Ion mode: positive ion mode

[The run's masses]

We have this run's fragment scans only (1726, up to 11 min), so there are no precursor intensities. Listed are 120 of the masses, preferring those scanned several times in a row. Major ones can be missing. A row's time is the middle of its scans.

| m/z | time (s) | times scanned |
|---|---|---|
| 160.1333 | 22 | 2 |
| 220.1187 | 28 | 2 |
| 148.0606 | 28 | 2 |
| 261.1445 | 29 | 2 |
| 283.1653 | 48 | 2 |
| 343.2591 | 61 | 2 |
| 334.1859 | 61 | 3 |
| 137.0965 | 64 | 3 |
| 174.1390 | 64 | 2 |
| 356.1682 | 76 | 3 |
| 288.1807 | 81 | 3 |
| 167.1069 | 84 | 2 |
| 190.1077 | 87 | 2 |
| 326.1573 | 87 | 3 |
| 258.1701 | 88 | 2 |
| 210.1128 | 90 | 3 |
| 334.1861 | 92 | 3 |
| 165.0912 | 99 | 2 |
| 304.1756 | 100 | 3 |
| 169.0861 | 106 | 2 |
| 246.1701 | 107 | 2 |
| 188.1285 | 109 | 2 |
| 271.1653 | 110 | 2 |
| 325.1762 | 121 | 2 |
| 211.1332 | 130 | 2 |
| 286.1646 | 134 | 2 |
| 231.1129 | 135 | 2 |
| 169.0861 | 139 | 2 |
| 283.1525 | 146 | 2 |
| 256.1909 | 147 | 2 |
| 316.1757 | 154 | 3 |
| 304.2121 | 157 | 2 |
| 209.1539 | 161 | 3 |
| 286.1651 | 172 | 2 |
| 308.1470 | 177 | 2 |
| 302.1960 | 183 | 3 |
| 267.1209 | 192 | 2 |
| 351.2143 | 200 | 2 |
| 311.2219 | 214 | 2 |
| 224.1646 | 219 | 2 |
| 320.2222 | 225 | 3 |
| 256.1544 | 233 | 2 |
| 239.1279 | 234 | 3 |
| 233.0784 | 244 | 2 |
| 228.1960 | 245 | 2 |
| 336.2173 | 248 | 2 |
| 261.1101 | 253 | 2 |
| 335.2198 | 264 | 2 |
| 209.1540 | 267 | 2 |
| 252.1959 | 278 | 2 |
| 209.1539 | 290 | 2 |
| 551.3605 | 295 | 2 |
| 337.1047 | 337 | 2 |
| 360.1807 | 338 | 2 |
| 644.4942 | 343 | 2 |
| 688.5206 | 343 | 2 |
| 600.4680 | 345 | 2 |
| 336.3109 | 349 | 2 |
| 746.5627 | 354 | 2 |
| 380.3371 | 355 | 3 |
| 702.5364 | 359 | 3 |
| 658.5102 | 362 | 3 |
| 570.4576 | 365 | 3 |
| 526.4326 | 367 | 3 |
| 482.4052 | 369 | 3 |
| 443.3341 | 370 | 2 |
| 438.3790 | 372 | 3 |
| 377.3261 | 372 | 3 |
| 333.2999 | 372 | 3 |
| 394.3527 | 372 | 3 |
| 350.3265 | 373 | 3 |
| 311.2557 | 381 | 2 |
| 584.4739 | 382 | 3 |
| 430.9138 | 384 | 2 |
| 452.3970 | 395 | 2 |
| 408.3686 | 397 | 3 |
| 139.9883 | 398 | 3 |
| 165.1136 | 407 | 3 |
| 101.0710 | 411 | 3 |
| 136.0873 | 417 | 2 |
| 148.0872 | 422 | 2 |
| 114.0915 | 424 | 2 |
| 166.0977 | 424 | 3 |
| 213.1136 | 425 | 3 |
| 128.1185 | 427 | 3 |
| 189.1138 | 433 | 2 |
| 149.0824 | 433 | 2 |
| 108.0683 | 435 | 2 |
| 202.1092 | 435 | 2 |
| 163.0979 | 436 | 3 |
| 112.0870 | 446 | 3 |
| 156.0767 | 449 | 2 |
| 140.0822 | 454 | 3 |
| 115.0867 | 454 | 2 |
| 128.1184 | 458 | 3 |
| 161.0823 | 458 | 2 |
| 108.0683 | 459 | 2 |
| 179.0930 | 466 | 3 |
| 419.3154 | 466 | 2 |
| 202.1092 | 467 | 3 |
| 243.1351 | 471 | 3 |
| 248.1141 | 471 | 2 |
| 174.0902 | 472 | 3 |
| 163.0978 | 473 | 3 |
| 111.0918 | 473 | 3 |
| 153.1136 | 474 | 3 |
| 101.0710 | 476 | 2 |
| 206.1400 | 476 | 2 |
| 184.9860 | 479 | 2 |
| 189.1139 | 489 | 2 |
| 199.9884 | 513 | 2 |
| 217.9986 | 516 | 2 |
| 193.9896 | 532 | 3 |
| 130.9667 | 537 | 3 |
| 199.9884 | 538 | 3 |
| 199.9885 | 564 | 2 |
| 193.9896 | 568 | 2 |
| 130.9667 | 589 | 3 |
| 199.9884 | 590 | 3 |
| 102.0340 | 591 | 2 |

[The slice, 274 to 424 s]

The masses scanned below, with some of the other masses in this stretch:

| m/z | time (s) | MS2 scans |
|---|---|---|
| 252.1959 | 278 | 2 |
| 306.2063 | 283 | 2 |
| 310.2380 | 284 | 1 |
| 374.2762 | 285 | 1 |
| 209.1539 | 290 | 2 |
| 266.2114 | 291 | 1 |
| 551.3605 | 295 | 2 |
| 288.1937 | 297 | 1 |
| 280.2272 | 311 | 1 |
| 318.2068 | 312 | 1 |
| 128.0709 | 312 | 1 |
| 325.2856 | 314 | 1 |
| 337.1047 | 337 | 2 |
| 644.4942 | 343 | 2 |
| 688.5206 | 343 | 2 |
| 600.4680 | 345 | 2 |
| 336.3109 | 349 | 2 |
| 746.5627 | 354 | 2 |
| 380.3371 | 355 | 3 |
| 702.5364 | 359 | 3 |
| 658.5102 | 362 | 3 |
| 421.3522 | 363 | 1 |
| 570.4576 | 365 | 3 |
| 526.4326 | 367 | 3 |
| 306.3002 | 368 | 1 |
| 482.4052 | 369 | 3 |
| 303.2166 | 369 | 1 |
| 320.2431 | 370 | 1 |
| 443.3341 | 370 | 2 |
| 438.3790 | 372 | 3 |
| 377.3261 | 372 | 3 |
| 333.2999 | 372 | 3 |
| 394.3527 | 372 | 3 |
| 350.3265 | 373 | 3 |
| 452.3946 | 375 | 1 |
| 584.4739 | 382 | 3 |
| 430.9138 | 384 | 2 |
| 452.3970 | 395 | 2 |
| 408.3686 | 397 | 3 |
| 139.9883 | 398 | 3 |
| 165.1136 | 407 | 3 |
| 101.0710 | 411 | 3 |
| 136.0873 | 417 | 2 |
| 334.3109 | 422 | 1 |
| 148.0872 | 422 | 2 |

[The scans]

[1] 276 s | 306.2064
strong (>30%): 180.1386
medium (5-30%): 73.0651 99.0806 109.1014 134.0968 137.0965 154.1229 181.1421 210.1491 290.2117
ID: Ion formula C18H28NO3+; adduct and structure open.
Peaks: 210.1491: C12H20NO2+ (C6H8O lost); 180.1386: C11H18NO+; 154.1229: C9H16NO+; 137.0965: C9H13O+; 134.0968: C9H12N+; 109.1014: C8H13+; 99.0806: C6H11O+; 73.0651: C4H9O+

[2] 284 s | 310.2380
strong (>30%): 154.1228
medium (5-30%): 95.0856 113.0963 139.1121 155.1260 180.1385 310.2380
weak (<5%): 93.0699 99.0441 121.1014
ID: Ion formula C18H32NO3+; adduct and structure open.
Peaks: 310.2380: C18H32NO3+ precursor; 180.1385: C11H18NO+; 154.1228: C9H16NO+; 139.1121: C9H15O+; 121.1014: C9H13+; 113.0963: C7H13O+; 99.0441: C5H7O2+; 95.0856: C7H11+; 93.0699: C7H9+

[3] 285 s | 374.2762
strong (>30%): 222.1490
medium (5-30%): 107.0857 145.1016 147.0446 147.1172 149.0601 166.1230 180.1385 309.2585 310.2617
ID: Small ions: 166.1230 C10H16NO+, 147.1172 C11H15+, 145.1016 C11H13+, 107.0857 C8H11+.

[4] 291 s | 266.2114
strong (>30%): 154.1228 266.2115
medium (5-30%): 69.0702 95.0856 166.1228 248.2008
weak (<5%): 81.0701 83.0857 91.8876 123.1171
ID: Ion formula C16H28NO2+; adduct and structure open.
Peaks: 266.2115: C16H28NO2+ precursor; 248.2008: C16H26NO+ (H2O lost); 166.1228: C10H16NO+; 154.1228: C9H16NO+; 123.1171: C9H15+; 95.0856: C7H11+; 83.0857: C6H11+; 81.0701: C6H9+; 69.0702: C5H9+

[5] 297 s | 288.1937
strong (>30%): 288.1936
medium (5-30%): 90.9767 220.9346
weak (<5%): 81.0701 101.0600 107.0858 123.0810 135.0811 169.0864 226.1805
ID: Ion formula C16H27NNaO2+; adduct and structure open. This ion alone may not settle the call.

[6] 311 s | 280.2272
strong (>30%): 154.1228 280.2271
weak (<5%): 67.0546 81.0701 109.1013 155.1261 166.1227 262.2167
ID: Ion formula C17H30NO2+; adduct and structure open.
Peaks: 280.2271: C17H30NO2+ precursor; 262.2167: C17H28NO+ (H2O lost); 166.1227: C10H16NO+; 154.1228: C9H16NO+; 109.1013: C8H13+; 81.0701: C6H9+; 67.0546: C5H7+

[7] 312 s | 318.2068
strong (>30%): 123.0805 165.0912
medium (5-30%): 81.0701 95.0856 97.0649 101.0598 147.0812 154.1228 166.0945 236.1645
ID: Ion formula C19H28NO3+; adduct and structure open.
Peaks: 236.1645: C14H22NO2+ (C5H6O lost); 165.0912: C10H13O2+; 154.1228: C9H16NO+; 147.0812: C10H11O+; 123.0805: C8H11O+; 101.0598: C5H9O2+; 97.0649: C6H9O+; 95.0856: C7H11+; 81.0701: C6H9+

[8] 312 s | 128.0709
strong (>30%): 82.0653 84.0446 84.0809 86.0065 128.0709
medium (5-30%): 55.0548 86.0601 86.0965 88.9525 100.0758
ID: Ion formula C6H10NO2+; adduct and structure open.
Peaks: 128.0709: C6H10NO2+ precursor; 100.0758: C5H10NO+ (CO lost); 86.0601: C4H8NO+ (C2H2O lost); 84.0809: C5H10N+ (CO2 lost); 84.0446: C4H6NO+ (C2H4O lost); 82.0653: C5H8N+ (CH2O2 lost); 55.0548: C4H7+ (C2H3NO2 lost)
Candidates for C6H11NO3 [M+H-H2O]+, with the chance of each: Allysine, NC(CCCC=O)C(=O)O, p=0.07; 5-oxo-norleucine, CC(=O)CCC(N)C(=O)O, p=0.04; 4-amino-5-oxohexanoic acid, CC(=O)C(N)CCC(=O)O, p=0.04; none of these, p=0.85

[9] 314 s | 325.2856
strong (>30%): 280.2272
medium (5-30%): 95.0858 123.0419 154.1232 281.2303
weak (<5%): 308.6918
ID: Formula candidates: C19H37N2O2+, score 0.40. Precursor loses C2H7N to 280.2272. Small ions: 154.1232 C9H16NO+, 95.0858 C7H11+.

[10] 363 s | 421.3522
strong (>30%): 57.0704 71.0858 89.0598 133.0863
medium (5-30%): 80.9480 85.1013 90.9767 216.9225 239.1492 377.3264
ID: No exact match. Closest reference: Laureth-5, CCCCCCCCCCCCOCCOCCOCCOCCOCCO ([M+H]+ 407.3367), shifted by +14.0157 (+CH2). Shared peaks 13, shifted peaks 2. Ion C23H49O6+, neutral C23H48O6. Treat the relationship as a lead only.
Peaks: 239.1492: C10H23O6+; 85.1013: C6H13+; 71.0858: C5H11+; 57.0704: C4H9+

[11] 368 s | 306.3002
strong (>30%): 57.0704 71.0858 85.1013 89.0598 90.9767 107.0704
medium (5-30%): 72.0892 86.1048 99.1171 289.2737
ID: Likely formula C17H36O3 ([M+NH4]+, ion C17H40NO3+).
Peaks: 289.2737: C17H37O3+ (NH3 lost); 107.0704: C4H11O3+; 99.1171: C7H15+; 85.1013: C6H13+; 71.0858: C5H11+; 57.0704: C4H9+
Candidates for C17H36O3 [M+NH4]+, with the chance of each: 2-(2-tridecoxyethoxy)ethanol, CCCCCCCCCCCCCOCCOCCO, p=0.16; none of these, p=0.84

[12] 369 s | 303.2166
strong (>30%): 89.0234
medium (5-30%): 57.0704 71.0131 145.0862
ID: Tentatively dibutyl 2-butoxybutanedioate, CCCCOC(=O)CC(OCCCC)C(=O)OCCCC (C16H30O5, [M+H]+).
Peaks: 145.0862: C7H13O3+; 89.0234: C3H5O3+; 71.0131: C3H3O2+; 57.0704: C4H9+
Candidates for C16H30O5 [M+H]+, with the chance of each: dibutyl 2-butoxybutanedioate, CCCCOC(=O)CC(OCCCC)C(=O)OCCCC, p=0.60; bis(2-methylpropyl) 2-(2-methylpropoxy)butanedioate, CC(C)COC(=O)CC(OCC(C)C)C(=O)OCC(C)C, p=0.09; none of these, p=0.31

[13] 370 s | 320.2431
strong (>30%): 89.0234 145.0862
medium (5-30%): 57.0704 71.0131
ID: Appears at about the same time as scan 12, and the two masses fit one molecule, C16H30O5, as [M+H]+ there and [M+NH4]+ here. The ion is then C16H34NO5+.
Peaks: 145.0862: C7H13O3+; 89.0234: C3H5O3+; 71.0131: C3H3O2+; 57.0704: C4H9+

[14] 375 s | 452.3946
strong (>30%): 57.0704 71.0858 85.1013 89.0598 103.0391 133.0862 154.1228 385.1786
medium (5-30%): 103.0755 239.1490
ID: Ion formula C24H54NO6+; adduct and structure open. Likely class: Organooxygen compounds.
Peaks: 239.1490: C10H23O6+; 154.1228: C9H16NO+; 103.0755: C5H11O2+; 103.0391: C4H7O3+; 85.1013: C6H13+; 71.0858: C5H11+; 57.0704: C4H9+

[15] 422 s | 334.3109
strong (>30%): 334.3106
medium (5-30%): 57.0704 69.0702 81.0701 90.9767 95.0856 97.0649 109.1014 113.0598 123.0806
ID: Ion formula C22H40NO+; adduct and structure open.
Peaks: 334.3106: C22H40NO+ precursor; 123.0806: C8H11O+; 109.1014: C8H13+; 97.0649: C6H9O+; 95.0856: C7H11+; 81.0701: C6H9+; 69.0702: C5H9+; 57.0704: C4H9+

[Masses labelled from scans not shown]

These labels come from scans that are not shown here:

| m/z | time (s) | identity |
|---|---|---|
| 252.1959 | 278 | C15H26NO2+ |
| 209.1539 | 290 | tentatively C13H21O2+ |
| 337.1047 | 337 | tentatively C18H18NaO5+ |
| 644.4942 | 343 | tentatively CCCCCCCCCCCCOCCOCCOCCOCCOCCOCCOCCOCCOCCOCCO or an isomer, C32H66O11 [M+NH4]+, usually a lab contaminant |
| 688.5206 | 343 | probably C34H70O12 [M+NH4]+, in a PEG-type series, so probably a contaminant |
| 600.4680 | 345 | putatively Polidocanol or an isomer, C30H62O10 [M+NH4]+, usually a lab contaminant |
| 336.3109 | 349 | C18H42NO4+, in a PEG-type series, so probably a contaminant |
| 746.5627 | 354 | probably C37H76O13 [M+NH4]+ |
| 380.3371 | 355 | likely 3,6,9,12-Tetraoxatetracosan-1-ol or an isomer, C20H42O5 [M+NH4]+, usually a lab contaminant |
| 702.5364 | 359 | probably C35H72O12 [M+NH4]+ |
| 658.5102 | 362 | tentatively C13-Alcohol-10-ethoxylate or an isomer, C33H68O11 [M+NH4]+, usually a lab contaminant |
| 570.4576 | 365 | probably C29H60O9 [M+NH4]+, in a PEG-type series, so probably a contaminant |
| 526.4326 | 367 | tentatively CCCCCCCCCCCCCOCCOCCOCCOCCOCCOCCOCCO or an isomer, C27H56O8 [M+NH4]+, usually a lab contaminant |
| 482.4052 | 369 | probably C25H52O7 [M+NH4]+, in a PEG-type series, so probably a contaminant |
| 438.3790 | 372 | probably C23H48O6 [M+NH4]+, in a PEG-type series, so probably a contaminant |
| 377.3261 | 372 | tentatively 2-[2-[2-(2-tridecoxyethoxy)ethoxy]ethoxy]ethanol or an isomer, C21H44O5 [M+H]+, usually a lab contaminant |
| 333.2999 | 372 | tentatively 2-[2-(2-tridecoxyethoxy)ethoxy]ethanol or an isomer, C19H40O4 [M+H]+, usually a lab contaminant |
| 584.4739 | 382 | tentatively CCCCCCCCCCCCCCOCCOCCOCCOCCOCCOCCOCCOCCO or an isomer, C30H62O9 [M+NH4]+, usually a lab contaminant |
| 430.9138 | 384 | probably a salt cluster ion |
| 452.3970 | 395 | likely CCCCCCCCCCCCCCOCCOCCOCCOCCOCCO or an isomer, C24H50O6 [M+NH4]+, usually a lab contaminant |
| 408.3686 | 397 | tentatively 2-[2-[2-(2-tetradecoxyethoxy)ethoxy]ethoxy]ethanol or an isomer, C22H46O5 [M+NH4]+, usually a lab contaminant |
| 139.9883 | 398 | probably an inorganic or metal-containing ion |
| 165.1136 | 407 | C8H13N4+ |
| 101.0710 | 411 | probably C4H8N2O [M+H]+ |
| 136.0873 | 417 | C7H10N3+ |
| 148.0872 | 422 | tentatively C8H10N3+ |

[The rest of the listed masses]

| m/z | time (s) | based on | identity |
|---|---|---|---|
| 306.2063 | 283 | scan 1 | C18H28NO3+ |
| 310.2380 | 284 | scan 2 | C18H32NO3+ |
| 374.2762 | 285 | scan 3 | unassigned |
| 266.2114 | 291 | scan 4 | C16H28NO2+ |
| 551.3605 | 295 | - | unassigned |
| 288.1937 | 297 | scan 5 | probably C16H27NNaO2+ |
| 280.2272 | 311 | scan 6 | C17H30NO2+ |
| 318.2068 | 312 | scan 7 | C19H28NO3+ |
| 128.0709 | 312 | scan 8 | C6H10NO2+ |
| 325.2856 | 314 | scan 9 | unassigned |
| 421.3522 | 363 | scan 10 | probably C23H48O6 [M+H]+ |
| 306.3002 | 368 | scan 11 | probably C17H36O3 [M+NH4]+, in a PEG-type series, so probably a contaminant |
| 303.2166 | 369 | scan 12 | tentatively dibutyl 2-butoxybutanedioate, C16H30O5 [M+H]+, usually a lab contaminant |
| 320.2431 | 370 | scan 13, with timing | probably [M+NH4]+ of the molecule that gives 303.2166 (tentatively dibutyl 2-butoxybutanedioate), usually a lab contaminant |
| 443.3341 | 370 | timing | probably [M+Na]+ of the molecule that gives 438.3790 (C23H48O6), in a PEG-type series, so probably a contaminant |
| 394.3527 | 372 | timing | probably [M+NH4]+ of the molecule that gives 377.3261 (C21H44O5), usually a lab contaminant |
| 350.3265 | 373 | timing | probably [M+NH4]+ of the molecule that gives 333.2999 (tentatively 2-[2-(2-tridecoxyethoxy)ethoxy]ethanol or an isomer), usually a lab contaminant |
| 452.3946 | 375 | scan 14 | C24H54NO6+ |
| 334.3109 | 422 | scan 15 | C22H40NO+ |

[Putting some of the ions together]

- At 369 s, 2 masses probably come from one molecule, tentatively dibutyl 2-butoxybutanedioate (C16H30O5), usually a lab contaminant: 303.2166 [M+H]+ and 320.2431 [M+NH4]+.
- At 372 s, 2 masses probably come from one molecule, C23H48O6, in a PEG-type series, so probably a contaminant: 438.3790 [M+NH4]+ and 443.3341 [M+Na]+.
- At 372 s, 2 masses probably come from one molecule, tentatively 2-[2-[2-(2-tridecoxyethoxy)ethoxy]ethoxy]ethanol or an isomer (C21H44O5), usually a lab contaminant: 377.3261 [M+H]+ and 394.3527 [M+NH4]+.
- At 372 s, 2 masses probably come from one molecule, tentatively 2-[2-(2-tridecoxyethoxy)ethoxy]ethanol or an isomer (C19H40O4), usually a lab contaminant: 333.2999 [M+H]+ and 350.3265 [M+NH4]+.